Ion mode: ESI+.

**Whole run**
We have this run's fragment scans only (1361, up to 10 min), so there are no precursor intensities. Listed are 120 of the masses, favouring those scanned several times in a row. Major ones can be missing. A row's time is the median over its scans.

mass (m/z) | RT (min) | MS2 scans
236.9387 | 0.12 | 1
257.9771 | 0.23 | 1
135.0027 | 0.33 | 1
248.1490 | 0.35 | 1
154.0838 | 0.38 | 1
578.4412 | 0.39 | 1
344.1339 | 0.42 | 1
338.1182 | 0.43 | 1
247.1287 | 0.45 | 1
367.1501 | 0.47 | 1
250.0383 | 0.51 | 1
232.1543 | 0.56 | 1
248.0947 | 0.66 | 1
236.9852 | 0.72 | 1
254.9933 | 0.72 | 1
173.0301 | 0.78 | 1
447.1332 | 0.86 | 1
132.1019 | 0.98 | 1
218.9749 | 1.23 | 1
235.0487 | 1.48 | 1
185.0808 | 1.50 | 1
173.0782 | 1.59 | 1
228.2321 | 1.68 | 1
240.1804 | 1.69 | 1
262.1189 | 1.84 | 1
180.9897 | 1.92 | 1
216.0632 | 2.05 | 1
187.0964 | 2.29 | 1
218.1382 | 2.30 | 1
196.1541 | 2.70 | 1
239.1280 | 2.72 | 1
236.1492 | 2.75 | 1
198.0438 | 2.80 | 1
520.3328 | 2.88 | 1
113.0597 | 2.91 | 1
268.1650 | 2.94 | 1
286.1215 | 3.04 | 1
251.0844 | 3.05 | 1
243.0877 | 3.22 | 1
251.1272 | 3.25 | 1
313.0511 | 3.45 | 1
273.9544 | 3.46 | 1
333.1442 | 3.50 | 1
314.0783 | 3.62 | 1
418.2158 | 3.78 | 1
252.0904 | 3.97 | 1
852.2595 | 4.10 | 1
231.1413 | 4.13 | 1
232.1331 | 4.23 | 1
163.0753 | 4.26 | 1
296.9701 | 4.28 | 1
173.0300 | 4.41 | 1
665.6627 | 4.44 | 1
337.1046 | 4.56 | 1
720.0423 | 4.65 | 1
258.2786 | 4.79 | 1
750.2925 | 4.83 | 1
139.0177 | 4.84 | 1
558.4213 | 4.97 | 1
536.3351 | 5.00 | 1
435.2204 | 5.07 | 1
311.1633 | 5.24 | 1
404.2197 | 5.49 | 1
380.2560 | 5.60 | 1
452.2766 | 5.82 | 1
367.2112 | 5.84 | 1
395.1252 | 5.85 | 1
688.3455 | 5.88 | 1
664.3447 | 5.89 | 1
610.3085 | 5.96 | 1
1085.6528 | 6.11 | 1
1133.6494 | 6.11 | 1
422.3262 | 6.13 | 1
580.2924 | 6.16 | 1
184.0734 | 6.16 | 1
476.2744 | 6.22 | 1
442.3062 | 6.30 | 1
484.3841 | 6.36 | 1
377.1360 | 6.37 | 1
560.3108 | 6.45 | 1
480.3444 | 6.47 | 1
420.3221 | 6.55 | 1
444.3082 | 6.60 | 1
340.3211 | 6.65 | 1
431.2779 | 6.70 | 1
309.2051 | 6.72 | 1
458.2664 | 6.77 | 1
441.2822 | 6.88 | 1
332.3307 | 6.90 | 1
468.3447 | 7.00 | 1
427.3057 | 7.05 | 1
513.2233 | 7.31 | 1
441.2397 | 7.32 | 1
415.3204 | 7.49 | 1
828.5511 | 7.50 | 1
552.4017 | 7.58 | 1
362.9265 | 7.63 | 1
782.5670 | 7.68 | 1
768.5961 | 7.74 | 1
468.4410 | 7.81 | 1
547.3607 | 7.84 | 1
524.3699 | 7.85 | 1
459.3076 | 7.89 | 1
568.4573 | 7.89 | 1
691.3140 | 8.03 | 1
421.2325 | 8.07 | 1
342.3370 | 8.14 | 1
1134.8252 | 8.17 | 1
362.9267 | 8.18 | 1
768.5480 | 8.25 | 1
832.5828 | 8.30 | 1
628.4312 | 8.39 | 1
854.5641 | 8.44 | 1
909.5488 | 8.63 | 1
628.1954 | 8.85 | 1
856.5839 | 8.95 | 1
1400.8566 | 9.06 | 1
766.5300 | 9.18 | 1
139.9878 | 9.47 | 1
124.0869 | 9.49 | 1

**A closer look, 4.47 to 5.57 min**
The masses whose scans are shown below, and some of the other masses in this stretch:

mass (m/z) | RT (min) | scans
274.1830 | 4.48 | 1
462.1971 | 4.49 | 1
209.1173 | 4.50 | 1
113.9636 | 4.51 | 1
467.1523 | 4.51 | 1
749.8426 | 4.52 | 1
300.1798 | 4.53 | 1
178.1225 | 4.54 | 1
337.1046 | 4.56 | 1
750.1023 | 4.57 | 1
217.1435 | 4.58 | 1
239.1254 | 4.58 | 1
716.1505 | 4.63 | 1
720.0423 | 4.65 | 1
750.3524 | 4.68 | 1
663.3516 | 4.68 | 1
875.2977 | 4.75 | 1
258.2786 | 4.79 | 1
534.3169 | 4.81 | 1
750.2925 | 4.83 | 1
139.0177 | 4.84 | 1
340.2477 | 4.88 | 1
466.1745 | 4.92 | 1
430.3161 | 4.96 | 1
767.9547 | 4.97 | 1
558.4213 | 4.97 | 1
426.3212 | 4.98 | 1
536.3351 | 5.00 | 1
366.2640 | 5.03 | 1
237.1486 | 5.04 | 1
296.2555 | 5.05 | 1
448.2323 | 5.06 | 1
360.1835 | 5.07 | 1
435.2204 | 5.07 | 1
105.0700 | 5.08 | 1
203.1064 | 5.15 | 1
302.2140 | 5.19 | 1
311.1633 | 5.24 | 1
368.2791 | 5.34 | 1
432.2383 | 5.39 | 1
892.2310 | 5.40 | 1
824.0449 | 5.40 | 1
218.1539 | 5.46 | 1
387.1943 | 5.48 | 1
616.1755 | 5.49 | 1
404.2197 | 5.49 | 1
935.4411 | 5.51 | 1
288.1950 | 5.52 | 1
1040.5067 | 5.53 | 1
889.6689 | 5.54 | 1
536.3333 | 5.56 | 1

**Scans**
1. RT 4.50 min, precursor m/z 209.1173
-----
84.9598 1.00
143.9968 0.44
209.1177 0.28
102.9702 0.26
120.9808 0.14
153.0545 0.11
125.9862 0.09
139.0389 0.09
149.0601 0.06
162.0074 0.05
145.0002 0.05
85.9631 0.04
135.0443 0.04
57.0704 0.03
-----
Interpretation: Best ion formula, uncertain: C12H17O3+. This ion alone may not settle the call. Much of the strong signal is not assigned to this ion.

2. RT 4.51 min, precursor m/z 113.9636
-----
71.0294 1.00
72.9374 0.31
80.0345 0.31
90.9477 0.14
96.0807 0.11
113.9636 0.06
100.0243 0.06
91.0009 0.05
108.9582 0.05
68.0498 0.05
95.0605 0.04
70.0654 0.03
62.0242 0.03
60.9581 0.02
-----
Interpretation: Probably not a sample metabolite as such: iron adduct ion, FeC2H4NO+. This scan alone may not settle the call.

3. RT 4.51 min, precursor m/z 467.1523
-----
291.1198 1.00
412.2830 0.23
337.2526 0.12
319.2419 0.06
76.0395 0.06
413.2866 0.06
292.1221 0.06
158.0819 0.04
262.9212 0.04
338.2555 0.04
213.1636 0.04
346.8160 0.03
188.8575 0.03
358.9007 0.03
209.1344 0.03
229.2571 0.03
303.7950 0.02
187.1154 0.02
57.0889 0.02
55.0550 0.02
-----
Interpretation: C20H28NaO11+; most likely C20H28O11 as [M+Na]+. No structure assigned. This ion alone may not settle the call.
Peak assignments: 291.1198 C14H20NaO5+ (loss of C6H8O6)

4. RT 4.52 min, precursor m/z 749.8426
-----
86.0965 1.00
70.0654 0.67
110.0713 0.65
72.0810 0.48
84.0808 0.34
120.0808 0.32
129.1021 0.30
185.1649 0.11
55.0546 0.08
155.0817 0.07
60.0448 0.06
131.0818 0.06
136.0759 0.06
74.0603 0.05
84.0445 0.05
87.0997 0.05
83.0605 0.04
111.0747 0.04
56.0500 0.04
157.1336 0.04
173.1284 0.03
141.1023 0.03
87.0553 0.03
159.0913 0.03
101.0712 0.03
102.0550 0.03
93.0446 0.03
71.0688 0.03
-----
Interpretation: Small ions: 155.0817 C7H11N2O2+, 136.0759 C8H10NO+, 131.0818 C5H11N2O2+, 129.1021 C6H13N2O+, 120.0808 C8H10N+, 110.0713 C5H8N3+, 86.0965 C5H12N+, 84.0808 C5H10N+, 74.0603 C3H8NO+, 72.0810 C4H10N+, 70.0654 C4H8N+, 60.0448 C2H6NO+, 55.0546 C4H7+. Formula: undetermined. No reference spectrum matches.

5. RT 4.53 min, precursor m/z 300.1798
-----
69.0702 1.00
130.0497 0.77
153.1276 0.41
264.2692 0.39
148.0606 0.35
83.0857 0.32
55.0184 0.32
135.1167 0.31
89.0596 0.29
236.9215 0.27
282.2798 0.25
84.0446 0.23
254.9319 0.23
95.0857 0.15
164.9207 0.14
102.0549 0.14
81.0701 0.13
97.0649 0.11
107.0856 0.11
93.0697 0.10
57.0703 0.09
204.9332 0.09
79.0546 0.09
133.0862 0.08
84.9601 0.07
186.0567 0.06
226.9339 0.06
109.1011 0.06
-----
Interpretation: The ion is C15H26NO5+.
Peak assignments: 153.1276 C10H17O+ (loss of C5H9NO4); 148.0606 C5H10NO4+ (loss of C10H16O); 135.1167 C10H15+ (loss of C5H11NO5); 133.0862 C6H13O3+ (loss of C9H13NO2); 130.0497 C5H8NO3+ (loss of C10H18O2); 109.1011 C8H13+ (loss of C7H13NO5); 107.0856 C8H11+ (loss of C7H15NO5); 102.0549 C4H8NO2+ (loss of C11H18O3); 97.0649 C6H9O+; 95.0857 C7H11+; 93.0697 C7H9+; 89.0596 C4H9O2+; 84.0446 C4H6NO+; 83.0857 C6H11+; 81.0701 C6H9+; 79.0546 C6H7+; 69.0702 C5H9+; 57.0703 C4H9+; 55.0184 C3H3O+

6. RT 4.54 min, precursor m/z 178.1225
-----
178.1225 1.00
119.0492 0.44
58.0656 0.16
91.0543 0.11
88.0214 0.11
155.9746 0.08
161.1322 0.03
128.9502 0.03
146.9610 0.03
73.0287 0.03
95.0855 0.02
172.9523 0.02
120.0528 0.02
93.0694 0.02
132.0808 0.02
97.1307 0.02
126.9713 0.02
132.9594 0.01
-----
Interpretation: C11H16NO+; most likely C11H16NO as [M]+. No structure assigned. This scan alone may not settle the call.
Possible structures for C11H16NO [M]+ (probability): 0.31 (2-formylphenyl)methyl-trimethylazanium, C[N+](C)(C)Cc1ccccc1C=O; 0.12 trimethyl(phenacyl)azanium, C[N+](C)(C)CC(=O)c1ccccc1; 0.11 (3-formylphenyl)methyl-trimethylazanium, C[N+](C)(C)Cc1cccc(C=O)c1; 0.09 (4-formylphenyl)methyl-trimethylazanium, C[N+](C)(C)Cc1ccc(C=O)cc1; 0.37 other
Peak assignments: 178.1225 C11H16NO+ (precursor); 119.0492 C8H7O+ (loss of C3H9N); 95.0855 C7H11+ (loss of C4H5NO); 91.0543 C7H7+ (loss of C4H9NO); 58.0656 C3H8N+ (loss of C8H8O)

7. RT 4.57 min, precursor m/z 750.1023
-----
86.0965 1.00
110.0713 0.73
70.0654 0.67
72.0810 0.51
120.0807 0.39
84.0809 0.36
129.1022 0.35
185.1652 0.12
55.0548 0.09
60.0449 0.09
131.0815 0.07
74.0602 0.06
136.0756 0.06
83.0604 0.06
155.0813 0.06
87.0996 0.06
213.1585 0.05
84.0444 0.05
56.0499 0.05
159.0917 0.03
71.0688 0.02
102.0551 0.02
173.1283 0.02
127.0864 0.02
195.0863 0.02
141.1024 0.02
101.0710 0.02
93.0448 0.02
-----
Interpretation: Small ions: 155.0813 C7H11N2O2+, 136.0756 C8H10NO+, 131.0815 C5H11N2O2+, 129.1022 C6H13N2O+, 120.0807 C8H10N+, 110.0713 C5H8N3+, 86.0965 C5H12N+, 84.0809 C5H10N+, 84.0444 C4H6NO+, 83.0604 C4H7N2+, 74.0602 C3H8NO+, 72.0810 C4H10N+, 70.0654 C4H8N+, 60.0449 C2H6NO+, 55.0548 C4H7+. Formula: undetermined. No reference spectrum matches.

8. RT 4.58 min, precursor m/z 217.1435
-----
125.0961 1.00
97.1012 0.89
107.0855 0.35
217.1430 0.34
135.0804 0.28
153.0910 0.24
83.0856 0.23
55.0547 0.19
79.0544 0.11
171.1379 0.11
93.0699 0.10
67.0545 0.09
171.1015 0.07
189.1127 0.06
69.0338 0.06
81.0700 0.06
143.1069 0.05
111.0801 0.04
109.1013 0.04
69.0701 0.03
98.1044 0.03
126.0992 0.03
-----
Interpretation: [M+H]+ of C11H20O4; best candidate, uncertain: azelaic acid monoethyl ester, CCOC(=O)CCCCCCCC(=O)O.
Possible structures for C11H20O4 [M+H]+ (probability): 0.54 azelaic acid monoethyl ester, CCOC(=O)CCCCCCCC(=O)O; 0.03 Undecanedioic acid, O=C(O)CCCCCCCCCC(=O)O; 0.43 other
Peak assignments: 217.1430 C11H21O4+ (precursor); 189.1127 C9H17O4+ (loss of C2H4); 171.1379 C10H19O2+ (loss of CH2O2); 171.1015 C9H15O3+ (loss of C2H6O); 153.0910 C9H13O2+; 143.1069 C8H15O2+ (loss of C3H6O2); 135.0804 C9H11O+; 125.0961 C8H13O+ (loss of C3H8O3); 111.0801 C7H11O+ (loss of C4H10O3); 109.1013 C8H13+ (loss of C3H8O4); 107.0855 C8H11+; 97.1012 C7H13+ (loss of C4H8O4); 93.0699 C7H9+; 83.0856 C6H11+ (loss of C5H10O4); 81.0700 C6H9+ (loss of C5H12O4); 79.0544 C6H7+; 69.0338 C4H5O+ (loss of C7H16O3); 67.0545 C5H7+ (loss of C6H14O4); 55.0547 C4H7+ (loss of C7H14O4)

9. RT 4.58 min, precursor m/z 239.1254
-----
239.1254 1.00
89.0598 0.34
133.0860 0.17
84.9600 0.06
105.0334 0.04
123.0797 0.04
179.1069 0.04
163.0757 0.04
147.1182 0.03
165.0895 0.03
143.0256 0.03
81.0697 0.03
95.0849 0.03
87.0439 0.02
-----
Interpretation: Comes out with scan 8, and together they fit one molecule, C11H20O4, as [M+H]+ there and [M+Na]+ here. So this ion is probably C11H20NaO4+.
Peak assignments: 239.1254 C11H20NaO4+ (precursor); 179.1069 C11H15O2+; 165.0895 C8H14NaO2+ (loss of C3H6O2); 133.0860 C6H13O3+ (loss of C5H7NaO); 123.0797 C8H11O+; 105.0334 C7H5O+; 95.0849 C7H11+ (loss of C4H9NaO4); 89.0598 C4H9O2+ (loss of C7H11NaO2); 87.0439 C4H7O2+ (loss of C7H13NaO2); 81.0697 C6H9+ (loss of C5H11NaO4)

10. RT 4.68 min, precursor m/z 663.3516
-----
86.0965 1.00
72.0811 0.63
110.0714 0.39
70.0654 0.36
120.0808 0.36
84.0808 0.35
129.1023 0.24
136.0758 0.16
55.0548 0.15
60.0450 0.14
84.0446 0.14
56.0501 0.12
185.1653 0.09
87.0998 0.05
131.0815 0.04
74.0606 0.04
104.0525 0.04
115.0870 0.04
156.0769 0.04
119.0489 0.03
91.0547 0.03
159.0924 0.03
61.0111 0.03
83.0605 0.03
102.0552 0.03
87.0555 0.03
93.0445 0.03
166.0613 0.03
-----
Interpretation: Small ions: 136.0758 C8H10NO+, 129.1023 C6H13N2O+, 120.0808 C8H10N+, 110.0714 C5H8N3+, 86.0965 C5H12N+, 84.0808 C5H10N+, 84.0446 C4H6NO+, 72.0811 C4H10N+, 70.0654 C4H8N+, 60.0450 C2H6NO+, 56.0501 C3H6N+, 55.0548 C4H7+. Formula: undetermined. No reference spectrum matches.

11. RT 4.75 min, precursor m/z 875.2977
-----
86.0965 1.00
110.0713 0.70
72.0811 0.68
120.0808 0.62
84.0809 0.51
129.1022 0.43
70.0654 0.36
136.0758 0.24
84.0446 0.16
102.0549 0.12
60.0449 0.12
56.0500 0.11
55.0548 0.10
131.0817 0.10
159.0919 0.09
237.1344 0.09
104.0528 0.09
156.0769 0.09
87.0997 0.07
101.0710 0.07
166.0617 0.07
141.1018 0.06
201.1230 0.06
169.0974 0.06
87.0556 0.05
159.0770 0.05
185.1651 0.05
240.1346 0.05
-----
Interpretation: Small ions: 169.0974 C8H13N2O2+, 159.0919 C10H11N2+, 159.0770 C6H11N2O3+, 156.0769 C6H10N3O2+, 136.0758 C8H10NO+, 131.0817 C5H11N2O2+, 129.1022 C6H13N2O+, 120.0808 C8H10N+, 110.0713 C5H8N3+, 102.0549 C4H8NO2+, 101.0710 C4H9N2O+, 87.0556 C3H7N2O+, 86.0965 C5H12N+, 84.0809 C5H10N+, 84.0446 C4H6NO+, 72.0811 C4H10N+, 70.0654 C4H8N+, 60.0449 C2H6NO+, 56.0500 C3H6N+, 55.0548 C4H7+. Formula: undetermined. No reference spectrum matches.

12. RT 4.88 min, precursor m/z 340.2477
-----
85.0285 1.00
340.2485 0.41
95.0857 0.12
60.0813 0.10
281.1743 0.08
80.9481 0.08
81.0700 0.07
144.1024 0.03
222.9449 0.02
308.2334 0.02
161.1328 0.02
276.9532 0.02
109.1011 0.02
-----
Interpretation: [M+H]+ of CAR 12:2, C19H33NO4 (rule-based lipid annotation). The chain is known only by its carbons and double bonds.
Peak assignments: 340.2485 C19H34NO4+ (precursor); 281.1743 C16H25O4+ (loss of C3H9N); 95.0857 C7H11+; 85.0285 C4H5O2+; 81.0700 C6H9+; 60.0813 C3H10N+

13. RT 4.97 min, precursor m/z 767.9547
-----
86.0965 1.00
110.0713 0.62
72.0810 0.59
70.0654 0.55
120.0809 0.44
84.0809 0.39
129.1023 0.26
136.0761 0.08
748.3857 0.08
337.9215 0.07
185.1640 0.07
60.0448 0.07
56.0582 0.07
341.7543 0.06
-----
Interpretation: Small ions: 136.0761 C8H10NO+, 129.1023 C6H13N2O+, 120.0809 C8H10N+, 110.0713 C5H8N3+, 86.0965 C5H12N+, 84.0809 C5H10N+, 72.0810 C4H10N+, 70.0654 C4H8N+, 60.0448 C2H6NO+. Formula: undetermined. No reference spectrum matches.

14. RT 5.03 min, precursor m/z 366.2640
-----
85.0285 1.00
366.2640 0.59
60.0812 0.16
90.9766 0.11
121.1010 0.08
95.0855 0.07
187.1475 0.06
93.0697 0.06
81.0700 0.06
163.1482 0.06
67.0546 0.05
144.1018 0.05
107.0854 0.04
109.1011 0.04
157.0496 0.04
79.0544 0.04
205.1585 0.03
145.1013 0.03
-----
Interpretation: The ion is C21H36NO4+.
Peak assignments: 366.2640 C21H36NO4+ (precursor); 187.1475 C14H19+ (loss of C7H17NO4); 163.1482 C12H19+; 144.1018 C7H14NO2+; 121.1010 C9H13+; 109.1011 C8H13+; 107.0854 C8H11+; 95.0855 C7H11+; 93.0697 C7H9+; 85.0285 C4H5O2+; 81.0700 C6H9+; 67.0546 C5H7+; 60.0812 C3H10N+

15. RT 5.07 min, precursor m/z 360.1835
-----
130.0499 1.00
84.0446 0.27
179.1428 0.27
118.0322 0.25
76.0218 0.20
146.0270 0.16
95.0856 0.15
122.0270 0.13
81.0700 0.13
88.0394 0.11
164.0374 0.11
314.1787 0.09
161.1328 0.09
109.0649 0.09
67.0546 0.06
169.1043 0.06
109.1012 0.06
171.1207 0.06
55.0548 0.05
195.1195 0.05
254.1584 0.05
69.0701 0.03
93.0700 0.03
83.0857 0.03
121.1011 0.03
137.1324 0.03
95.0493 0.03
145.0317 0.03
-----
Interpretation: C17H30NO5S+; most likely C17H29NO5S as [M+H]+. No structure assigned.
Possible structures for C17H29NO5S [M+H]+ (probability): 0.10 CCCCCCCC=CC(CC(=O)O)SCC(NC(C)=O)C(=O)O (in silico); 0.03 CCCCCCCCC1OC(=O)CC1SCC(NC(C)=O)C(=O)O (in silico); 0.87 other
Peak assignments: 314.1787 C16H28NO3S+ (loss of CH2O2); 195.1195 C12H19S+ (loss of C5H11NO5); 179.1428 C12H19O+ (loss of C5H11NO4S); 171.1207 C10H19S+ (loss of C7H11NO5); 169.1043 C10H17S+ (loss of C7H13NO5); 164.0374 C5H10NO3S+ (loss of C12H20O2); 161.1328 C12H17+ (loss of C5H13NO5S); 146.0270 C5H8NO2S+; 130.0499 C5H8NO3+; 122.0270 C3H8NO2S+; 118.0322 C4H8NOS+; 109.1012 C8H13+; 109.0649 C7H9O+; 95.0856 C7H11+; 88.0394 C3H6NO2+; 84.0446 C4H6NO+; 81.0700 C6H9+; 76.0218 C2H6NS+; 67.0546 C5H7+; 55.0548 C4H7+

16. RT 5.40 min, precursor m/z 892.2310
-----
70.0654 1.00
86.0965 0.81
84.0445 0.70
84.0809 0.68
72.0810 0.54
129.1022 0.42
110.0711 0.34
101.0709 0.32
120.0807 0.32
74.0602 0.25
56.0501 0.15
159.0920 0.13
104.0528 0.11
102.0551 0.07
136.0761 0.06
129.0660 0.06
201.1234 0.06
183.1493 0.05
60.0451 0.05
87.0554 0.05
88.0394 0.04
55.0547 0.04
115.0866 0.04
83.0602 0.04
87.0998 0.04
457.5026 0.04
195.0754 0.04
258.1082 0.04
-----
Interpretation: Small ions: 159.0920 C10H11N2+, 136.0761 C8H10NO+, 129.1022 C6H13N2O+, 129.0660 C5H9N2O2+, 120.0807 C8H10N+, 110.0711 C5H8N3+, 102.0551 C4H8NO2+, 101.0709 C4H9N2O+, 86.0965 C5H12N+, 84.0809 C5H10N+, 84.0445 C4H6NO+, 74.0602 C3H8NO+, 72.0810 C4H10N+, 70.0654 C4H8N+. Formula: undetermined. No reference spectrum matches.

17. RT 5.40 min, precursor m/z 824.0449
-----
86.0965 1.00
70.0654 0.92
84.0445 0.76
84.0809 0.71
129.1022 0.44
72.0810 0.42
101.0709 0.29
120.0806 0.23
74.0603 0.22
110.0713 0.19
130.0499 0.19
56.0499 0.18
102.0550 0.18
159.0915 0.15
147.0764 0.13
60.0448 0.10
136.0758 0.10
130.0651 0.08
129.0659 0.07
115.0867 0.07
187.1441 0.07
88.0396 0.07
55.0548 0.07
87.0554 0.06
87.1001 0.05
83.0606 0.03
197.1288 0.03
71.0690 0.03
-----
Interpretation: Small ions: 159.0915 C10H11N2+, 147.0764 C5H11N2O3+, 136.0758 C8H10NO+, 130.0651 C9H8N+, 130.0499 C5H8NO3+, 129.1022 C6H13N2O+, 129.0659 C5H9N2O2+, 120.0806 C8H10N+, 115.0867 C5H11N2O+, 110.0713 C5H8N3+, 102.0550 C4H8NO2+, 101.0709 C4H9N2O+, 88.0396 C3H6NO2+, 87.0554 C3H7N2O+, 86.0965 C5H12N+, 84.0809 C5H10N+, 84.0445 C4H6NO+, 74.0603 C3H8NO+, 72.0810 C4H10N+, 70.0654 C4H8N+, 60.0448 C2H6NO+, 56.0499 C3H6N+, 55.0548 C4H7+. Formula: undetermined. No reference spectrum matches.

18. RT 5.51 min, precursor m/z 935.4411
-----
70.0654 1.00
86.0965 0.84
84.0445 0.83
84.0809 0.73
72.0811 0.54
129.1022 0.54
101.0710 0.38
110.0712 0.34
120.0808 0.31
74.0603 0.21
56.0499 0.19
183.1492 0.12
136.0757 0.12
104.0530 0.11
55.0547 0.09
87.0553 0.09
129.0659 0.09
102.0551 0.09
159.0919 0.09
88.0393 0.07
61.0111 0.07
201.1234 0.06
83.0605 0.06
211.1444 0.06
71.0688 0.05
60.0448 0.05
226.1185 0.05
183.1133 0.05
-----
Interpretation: Small ions: 159.0919 C10H11N2+, 136.0757 C8H10NO+, 129.1022 C6H13N2O+, 129.0659 C5H9N2O2+, 120.0808 C8H10N+, 110.0712 C5H8N3+, 102.0551 C4H8NO2+, 101.0710 C4H9N2O+, 88.0393 C3H6NO2+, 87.0553 C3H7N2O+, 86.0965 C5H12N+, 84.0809 C5H10N+, 84.0445 C4H6NO+, 83.0605 C4H7N2+, 74.0603 C3H8NO+, 72.0811 C4H10N+, 70.0654 C4H8N+, 56.0499 C3H6N+, 55.0547 C4H7+. Formula: undetermined. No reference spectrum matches.

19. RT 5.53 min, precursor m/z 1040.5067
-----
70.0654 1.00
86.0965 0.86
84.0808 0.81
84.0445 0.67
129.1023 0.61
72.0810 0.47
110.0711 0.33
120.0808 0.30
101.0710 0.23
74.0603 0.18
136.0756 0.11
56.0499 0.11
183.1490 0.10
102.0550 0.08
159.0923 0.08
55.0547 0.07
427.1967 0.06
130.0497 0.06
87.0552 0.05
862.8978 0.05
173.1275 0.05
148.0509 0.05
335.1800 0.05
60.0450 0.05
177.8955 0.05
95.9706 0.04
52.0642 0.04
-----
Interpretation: Small ions: 136.0756 C8H10NO+, 130.0497 C5H8NO3+, 129.1023 C6H13N2O+, 120.0808 C8H10N+, 110.0711 C5H8N3+, 102.0550 C4H8NO2+, 101.0710 C4H9N2O+, 87.0552 C3H7N2O+, 86.0965 C5H12N+, 84.0808 C5H10N+, 84.0445 C4H6NO+, 74.0603 C3H8NO+, 72.0810 C4H10N+, 70.0654 C4H8N+, 56.0499 C3H6N+, 55.0547 C4H7+. Formula: undetermined. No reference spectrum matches.

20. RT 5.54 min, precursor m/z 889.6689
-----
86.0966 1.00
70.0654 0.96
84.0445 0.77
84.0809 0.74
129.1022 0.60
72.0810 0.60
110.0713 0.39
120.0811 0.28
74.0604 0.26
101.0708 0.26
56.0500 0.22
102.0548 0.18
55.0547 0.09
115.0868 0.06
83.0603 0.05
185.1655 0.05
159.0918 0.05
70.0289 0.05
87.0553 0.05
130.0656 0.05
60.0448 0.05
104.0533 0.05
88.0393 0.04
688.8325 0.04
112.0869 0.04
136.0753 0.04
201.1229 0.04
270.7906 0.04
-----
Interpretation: Small ions: 159.0918 C10H11N2+, 129.1022 C6H13N2O+, 120.0811 C8H10N+, 115.0868 C5H11N2O+, 110.0713 C5H8N3+, 102.0548 C4H8NO2+, 101.0708 C4H9N2O+, 87.0553 C3H7N2O+, 86.0966 C5H12N+, 84.0809 C5H10N+, 84.0445 C4H6NO+, 83.0603 C4H7N2+, 74.0604 C3H8NO+, 72.0810 C4H10N+, 70.0654 C4H8N+, 70.0289 C3H4NO+, 56.0500 C3H6N+, 55.0547 C4H7+. Formula: undetermined. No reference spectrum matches.

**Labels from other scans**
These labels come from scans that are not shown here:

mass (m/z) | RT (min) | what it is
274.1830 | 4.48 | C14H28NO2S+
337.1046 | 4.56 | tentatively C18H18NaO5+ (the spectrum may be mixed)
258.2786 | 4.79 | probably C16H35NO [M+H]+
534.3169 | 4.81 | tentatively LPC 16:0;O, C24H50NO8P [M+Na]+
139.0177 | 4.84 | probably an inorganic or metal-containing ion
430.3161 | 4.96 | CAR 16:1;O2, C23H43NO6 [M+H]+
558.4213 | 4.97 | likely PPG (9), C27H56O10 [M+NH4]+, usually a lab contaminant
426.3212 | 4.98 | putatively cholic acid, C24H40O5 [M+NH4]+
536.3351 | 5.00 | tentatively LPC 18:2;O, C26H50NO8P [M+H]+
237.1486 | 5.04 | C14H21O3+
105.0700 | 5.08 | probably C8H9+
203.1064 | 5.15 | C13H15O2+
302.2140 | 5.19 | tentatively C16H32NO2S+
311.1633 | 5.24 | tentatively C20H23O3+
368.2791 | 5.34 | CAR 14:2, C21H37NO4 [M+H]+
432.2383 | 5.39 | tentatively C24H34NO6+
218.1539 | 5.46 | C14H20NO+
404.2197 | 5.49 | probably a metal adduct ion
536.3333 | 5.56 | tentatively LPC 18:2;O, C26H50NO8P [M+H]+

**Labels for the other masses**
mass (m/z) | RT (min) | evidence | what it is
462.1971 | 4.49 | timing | probably [M+NH4]+ of the molecule that gives 467.1523 (C20H28O11)
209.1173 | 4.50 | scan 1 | tentatively C12H17O3+ (the spectrum may be mixed)
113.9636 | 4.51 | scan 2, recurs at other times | probably an iron adduct ion (perhaps background, or a peak's tail)
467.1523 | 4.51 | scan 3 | probably C20H28O11 [M+Na]+
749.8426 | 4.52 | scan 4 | not assigned
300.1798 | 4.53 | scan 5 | C15H26NO5+
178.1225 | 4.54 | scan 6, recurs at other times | probably C11H16NO [M]+ (perhaps background, or a peak's tail)
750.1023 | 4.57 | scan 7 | not assigned
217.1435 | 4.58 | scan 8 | tentatively azelaic acid monoethyl ester, C11H20O4 [M+H]+
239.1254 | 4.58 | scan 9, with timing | probably [M+Na]+ of the molecule that gives 217.1435 (tentatively azelaic acid monoethyl ester)
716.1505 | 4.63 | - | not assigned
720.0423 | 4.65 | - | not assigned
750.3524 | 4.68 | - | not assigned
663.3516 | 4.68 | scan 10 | not assigned
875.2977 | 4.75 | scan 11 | not assigned
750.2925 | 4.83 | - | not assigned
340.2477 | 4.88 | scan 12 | CAR 12:2, C19H33NO4 [M+H]+
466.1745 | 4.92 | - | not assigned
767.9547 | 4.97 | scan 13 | not assigned
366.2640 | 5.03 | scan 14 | C21H36NO4+
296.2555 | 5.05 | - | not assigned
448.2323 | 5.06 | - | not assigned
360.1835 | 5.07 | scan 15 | probably C17H29NO5S [M+H]+
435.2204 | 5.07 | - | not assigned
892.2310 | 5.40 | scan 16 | not assigned
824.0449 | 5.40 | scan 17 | not assigned
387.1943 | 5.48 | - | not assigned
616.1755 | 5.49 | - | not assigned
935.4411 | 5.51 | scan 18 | not assigned
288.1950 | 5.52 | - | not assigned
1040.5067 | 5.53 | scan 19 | not assigned
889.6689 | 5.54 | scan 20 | not assigned

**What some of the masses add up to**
- At 4.51 min, 2 masses probably come from one molecule, C20H28O11: 467.1523 [M+Na]+ and 462.1971 [M+NH4]+.
- At 4.58 min, 2 masses probably come from one molecule, tentatively azelaic acid monoethyl ester (C11H20O4): 217.1435 [M+H]+ and 239.1254 [M+Na]+.